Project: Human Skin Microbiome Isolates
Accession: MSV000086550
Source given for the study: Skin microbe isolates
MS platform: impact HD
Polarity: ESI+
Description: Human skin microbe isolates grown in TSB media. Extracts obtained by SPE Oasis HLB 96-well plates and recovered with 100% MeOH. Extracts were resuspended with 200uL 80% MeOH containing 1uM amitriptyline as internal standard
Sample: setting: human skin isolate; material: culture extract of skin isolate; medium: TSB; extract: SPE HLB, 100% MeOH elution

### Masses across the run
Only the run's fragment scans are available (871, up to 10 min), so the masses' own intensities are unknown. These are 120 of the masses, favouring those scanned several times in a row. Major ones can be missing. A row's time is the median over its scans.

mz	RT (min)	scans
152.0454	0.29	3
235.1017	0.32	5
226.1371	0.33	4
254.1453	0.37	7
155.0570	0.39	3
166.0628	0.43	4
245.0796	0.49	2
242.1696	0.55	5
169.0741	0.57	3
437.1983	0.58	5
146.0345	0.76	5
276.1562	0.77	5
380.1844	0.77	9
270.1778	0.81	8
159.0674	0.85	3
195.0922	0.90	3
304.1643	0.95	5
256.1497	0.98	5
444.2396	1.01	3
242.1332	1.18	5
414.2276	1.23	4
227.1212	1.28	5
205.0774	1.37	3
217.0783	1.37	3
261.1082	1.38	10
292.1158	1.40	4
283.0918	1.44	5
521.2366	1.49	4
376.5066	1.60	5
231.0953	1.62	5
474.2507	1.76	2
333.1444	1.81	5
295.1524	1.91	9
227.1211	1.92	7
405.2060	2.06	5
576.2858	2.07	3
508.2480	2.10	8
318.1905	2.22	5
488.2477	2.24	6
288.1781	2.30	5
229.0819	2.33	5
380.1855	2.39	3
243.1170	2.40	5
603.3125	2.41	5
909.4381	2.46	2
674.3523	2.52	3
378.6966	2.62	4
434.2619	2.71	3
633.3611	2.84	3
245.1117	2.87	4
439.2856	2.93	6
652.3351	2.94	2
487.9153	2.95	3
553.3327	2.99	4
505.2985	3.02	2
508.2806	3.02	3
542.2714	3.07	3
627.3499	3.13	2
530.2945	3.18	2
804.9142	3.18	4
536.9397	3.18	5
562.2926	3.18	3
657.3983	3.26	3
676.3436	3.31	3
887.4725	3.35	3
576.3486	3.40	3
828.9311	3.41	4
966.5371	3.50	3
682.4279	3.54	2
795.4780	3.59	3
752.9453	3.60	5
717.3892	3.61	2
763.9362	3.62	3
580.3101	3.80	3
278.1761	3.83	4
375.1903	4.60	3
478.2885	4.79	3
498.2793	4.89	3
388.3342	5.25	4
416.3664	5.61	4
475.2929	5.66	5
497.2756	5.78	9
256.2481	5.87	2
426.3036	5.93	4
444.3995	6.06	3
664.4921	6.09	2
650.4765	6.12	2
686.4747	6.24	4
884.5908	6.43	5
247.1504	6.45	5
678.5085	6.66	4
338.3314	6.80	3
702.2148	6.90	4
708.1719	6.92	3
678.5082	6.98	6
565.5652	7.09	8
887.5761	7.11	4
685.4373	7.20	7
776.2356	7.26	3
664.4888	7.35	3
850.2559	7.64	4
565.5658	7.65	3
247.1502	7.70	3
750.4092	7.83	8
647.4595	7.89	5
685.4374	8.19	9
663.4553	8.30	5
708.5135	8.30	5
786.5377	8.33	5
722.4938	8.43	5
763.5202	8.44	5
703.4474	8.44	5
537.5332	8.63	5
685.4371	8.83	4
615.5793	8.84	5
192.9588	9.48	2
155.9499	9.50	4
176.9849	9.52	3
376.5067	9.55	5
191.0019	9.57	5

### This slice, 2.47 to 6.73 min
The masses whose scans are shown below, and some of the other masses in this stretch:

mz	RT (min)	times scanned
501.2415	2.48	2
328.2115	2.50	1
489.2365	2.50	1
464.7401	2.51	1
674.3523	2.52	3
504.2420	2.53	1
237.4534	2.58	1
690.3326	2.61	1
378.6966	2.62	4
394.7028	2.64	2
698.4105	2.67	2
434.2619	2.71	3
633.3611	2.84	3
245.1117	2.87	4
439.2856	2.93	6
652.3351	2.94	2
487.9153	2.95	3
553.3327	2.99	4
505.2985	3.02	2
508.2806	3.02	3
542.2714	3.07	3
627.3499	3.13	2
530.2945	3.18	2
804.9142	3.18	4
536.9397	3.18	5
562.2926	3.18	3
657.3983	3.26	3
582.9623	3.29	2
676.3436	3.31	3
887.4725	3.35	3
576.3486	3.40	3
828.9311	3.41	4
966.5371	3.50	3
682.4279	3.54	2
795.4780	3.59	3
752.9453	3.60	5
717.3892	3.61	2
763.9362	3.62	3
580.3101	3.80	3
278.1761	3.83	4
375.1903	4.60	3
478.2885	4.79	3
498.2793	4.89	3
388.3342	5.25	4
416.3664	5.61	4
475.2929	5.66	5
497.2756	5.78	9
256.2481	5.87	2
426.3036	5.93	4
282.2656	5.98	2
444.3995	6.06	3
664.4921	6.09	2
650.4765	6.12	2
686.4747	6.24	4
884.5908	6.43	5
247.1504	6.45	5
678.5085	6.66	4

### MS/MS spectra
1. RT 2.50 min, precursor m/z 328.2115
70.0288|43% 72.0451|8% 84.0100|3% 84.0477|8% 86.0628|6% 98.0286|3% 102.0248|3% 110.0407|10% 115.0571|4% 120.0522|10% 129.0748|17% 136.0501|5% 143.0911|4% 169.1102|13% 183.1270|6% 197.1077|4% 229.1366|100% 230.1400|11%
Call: Small ions: 136.0501 C6H6N3O+, 70.0288 C3H4NO+.

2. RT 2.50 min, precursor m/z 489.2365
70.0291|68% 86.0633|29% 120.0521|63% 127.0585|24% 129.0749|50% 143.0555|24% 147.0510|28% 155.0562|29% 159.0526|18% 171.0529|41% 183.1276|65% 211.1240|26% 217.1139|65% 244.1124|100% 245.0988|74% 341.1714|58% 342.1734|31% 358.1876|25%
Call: Small ions: 70.0291 C3H4NO+.

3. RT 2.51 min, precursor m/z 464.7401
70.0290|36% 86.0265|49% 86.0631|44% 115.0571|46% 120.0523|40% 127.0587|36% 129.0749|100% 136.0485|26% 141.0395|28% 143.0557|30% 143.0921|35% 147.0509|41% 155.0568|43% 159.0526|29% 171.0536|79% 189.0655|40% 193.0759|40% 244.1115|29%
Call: Small ions: 70.0290 C3H4NO+.

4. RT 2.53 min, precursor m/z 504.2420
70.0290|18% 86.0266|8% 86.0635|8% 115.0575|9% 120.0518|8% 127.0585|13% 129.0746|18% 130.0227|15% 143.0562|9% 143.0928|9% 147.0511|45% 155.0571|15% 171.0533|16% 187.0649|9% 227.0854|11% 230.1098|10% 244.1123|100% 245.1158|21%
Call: Small ions: 143.0928 C5H11N4O+, 70.0290 C3H4NO+.

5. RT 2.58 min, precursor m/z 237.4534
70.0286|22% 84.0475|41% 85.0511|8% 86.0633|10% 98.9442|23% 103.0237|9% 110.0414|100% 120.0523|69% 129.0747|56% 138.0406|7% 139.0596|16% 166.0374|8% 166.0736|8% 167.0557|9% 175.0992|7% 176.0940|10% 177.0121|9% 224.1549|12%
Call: Unassigned.

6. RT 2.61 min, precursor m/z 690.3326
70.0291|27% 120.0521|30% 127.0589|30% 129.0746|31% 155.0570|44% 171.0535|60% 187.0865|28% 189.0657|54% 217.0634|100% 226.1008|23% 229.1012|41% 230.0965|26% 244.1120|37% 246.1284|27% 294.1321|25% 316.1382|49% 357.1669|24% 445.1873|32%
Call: Small ions: 70.0291 C3H4NO+.

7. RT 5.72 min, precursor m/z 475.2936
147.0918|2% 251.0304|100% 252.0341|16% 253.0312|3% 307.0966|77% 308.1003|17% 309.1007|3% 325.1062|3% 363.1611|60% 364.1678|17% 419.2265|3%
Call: Best ion formula, uncertain: C26H35N8O+. This ion alone may not settle the call. Some main peaks are unassigned, so the spectrum may be mixed.

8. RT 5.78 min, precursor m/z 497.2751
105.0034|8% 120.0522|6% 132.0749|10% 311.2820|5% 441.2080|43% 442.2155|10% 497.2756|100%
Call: Best ion formula, uncertain: C27H37N4O5+. A better scan would help confirm this.

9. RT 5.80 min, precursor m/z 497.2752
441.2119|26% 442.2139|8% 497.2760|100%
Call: Best ion formula, uncertain: C27H37N4O5+. A better scan would help confirm this.
Fragment ions:
- 441.2119 C23H29N4O5+ loss of C4H8
- 497.2760 C27H37N4O5+ (precursor)

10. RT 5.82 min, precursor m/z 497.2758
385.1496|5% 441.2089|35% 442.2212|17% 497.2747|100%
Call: Best ion formula, uncertain: C27H37N4O5+. A better scan would help confirm this.

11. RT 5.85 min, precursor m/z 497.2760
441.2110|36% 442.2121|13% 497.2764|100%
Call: Best ion formula, uncertain: C27H37N4O5+. A better scan would help confirm this.

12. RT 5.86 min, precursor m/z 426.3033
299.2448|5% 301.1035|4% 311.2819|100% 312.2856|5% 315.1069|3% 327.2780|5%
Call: Ranked ion formulas (unconfirmed): C24H44NO3S+ 0.27.

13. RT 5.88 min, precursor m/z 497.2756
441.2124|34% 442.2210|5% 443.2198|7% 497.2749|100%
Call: Best ion formula, uncertain: C27H37N4O5+. A better scan would help confirm this.
Fragment ions:
- 441.2124 C23H29N4O5+ loss of C4H8
- 442.2210 C23H30N4O5+•
- 497.2749 C27H37N4O5+ (precursor)

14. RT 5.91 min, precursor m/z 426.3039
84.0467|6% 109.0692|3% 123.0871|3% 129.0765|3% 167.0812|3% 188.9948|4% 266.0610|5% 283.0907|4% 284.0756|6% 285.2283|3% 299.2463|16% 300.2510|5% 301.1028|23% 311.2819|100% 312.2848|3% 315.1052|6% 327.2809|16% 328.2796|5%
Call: Ranked ion formulas (unconfirmed): C24H44NO3S+ 0.09.

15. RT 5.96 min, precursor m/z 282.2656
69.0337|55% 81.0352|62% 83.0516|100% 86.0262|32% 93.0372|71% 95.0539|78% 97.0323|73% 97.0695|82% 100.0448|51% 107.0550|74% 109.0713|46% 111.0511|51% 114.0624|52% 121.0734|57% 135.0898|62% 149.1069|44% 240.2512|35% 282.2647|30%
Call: Small ions: 69.0337 C4H5O+.

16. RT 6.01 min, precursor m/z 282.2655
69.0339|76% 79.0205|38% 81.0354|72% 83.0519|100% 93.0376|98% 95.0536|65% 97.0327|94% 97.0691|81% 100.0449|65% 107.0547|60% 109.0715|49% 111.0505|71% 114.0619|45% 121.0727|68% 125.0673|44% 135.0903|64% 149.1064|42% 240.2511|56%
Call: Small ions: 69.0339 C4H5O+.

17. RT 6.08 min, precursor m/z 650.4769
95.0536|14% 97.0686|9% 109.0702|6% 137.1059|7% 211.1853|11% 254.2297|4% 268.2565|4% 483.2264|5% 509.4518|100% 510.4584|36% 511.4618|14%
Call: The ion is C34H69NO8P+. A better scan would help confirm this.

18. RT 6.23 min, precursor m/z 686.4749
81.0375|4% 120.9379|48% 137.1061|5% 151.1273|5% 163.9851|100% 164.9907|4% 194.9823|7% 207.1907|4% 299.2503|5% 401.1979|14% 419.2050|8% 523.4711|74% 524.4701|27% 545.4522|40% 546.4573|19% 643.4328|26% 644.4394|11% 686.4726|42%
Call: Ion C35H70NNaO8P+, likely [M+Na]+ of C35H70NO8P; structure open. Class: Glycerophospholipids.
Fragment ions:
- 545.4522 C33H62NaO4+
- 643.4328 C33H65NaO8P+ loss of C2H5N
- 686.4726 C35H70NNaO8P+ (precursor)

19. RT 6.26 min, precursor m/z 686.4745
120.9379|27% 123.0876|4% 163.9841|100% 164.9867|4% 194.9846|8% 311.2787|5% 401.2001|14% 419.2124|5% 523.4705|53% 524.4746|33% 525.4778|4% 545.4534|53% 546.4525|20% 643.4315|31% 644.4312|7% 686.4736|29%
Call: Ion C35H70NNaO8P+, likely [M+Na]+ of C35H70NO8P; structure open. Class: Glycerophospholipids.
Fragment ions:
- 545.4534 C33H62NaO4+
- 546.4525 C34H60NO4+
- 643.4315 C33H65NaO8P+ loss of C2H5N
- 686.4736 C35H70NNaO8P+ (precursor)

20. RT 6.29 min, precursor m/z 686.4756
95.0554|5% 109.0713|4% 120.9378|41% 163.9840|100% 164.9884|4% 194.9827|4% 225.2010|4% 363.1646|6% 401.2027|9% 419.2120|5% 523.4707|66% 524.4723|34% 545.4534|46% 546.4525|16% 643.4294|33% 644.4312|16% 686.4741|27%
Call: Ion C35H70NNaO8P+, likely [M+Na]+ of C35H70NO8P; structure open. Class: Glycerophospholipids.
Fragment ions:
- 545.4534 C33H62NaO4+
- 546.4525 C34H60NO4+
- 643.4294 C33H65NaO8P+ loss of C2H5N
- 686.4741 C35H70NNaO8P+ (precursor)

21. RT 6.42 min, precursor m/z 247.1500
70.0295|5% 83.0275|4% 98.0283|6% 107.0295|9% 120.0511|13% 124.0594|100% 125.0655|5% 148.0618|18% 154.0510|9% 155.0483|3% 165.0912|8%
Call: Unassigned.

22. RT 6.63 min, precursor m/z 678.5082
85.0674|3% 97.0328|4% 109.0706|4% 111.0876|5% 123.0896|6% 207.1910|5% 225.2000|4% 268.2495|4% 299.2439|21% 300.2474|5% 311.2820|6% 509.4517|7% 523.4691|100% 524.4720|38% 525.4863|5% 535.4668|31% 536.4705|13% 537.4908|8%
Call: The ion is C36H73NO8P+. A better scan would help confirm this.

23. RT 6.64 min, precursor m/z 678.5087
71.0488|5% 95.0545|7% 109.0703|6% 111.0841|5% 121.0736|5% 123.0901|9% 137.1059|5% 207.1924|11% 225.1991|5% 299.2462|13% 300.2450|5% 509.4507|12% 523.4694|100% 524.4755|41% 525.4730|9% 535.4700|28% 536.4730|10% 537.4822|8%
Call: The ion is C36H73NO8P+.

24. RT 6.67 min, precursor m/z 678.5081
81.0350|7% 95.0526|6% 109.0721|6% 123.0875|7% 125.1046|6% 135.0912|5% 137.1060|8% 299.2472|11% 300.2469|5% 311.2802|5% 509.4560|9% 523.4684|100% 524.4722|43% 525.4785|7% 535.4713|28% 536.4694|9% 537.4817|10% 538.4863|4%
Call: The ion is C36H73NO8P+.

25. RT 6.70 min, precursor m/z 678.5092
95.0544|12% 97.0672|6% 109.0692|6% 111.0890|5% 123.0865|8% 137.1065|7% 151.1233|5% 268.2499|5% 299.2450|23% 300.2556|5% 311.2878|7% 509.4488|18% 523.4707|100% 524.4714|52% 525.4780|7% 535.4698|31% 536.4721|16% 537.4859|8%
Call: Ion C36H73NO8P+, likely [M+H]+ of C36H72NO8P; structure open. Class: Glycerophospholipids.
Fragment ions:
- 523.4707 C33H63O4+
- 537.4859 C34H65O4+
Candidates for C36H72NO8P [M+H]+, with the chance of each:
- CCCCCCCCCCCCCCCC(=O)OCC(COP(=O)(O)OCCNC)OC(=O)CCCCCCCCCCCCC: 0.10
- CCCCCCCCCCCCCCCC(=O)OC(COC(=O)CCCCCCCCCCCCC)COP(=O)(O)OCCNC: 0.05
- CCCCCCCCCCCCCCC(=O)OCC(COP(=O)(O)OCCNC)OC(=O)CCCCCCCCCCCCCC: 0.05
- something else: 0.80

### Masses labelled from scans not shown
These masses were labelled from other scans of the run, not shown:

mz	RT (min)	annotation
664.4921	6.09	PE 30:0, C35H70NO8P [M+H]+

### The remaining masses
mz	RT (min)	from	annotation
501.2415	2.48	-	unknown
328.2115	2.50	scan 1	unknown
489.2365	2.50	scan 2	unknown
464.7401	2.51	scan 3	unknown
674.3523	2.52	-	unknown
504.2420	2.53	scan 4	unknown
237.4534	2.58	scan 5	unknown
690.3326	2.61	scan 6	unknown
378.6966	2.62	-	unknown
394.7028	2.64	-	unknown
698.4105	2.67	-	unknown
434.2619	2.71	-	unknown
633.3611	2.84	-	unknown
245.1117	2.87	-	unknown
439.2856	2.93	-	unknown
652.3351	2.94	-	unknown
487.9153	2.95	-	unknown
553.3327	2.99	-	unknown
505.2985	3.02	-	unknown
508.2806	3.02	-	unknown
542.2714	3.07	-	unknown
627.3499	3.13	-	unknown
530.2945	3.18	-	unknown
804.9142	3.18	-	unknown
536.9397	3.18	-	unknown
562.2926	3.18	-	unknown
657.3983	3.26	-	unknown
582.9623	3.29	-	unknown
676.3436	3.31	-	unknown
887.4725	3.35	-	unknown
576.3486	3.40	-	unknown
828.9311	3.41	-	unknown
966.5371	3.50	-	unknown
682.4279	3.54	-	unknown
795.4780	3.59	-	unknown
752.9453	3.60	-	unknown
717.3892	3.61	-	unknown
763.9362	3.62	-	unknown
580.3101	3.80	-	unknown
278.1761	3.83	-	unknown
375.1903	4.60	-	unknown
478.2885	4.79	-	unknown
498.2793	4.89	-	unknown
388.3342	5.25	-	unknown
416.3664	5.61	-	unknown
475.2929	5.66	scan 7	tentatively C26H35N8O+ (the spectrum may be mixed)
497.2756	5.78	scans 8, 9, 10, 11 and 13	tentatively C27H37N4O5+
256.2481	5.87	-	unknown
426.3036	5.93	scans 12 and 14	unknown
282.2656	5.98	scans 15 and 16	unknown
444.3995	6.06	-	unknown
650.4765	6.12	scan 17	probably C34H69NO8P+
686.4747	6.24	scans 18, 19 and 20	probably C35H70NO8P [M+Na]+
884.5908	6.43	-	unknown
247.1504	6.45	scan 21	unknown
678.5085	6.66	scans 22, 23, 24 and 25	probably C36H72NO8P [M+H]+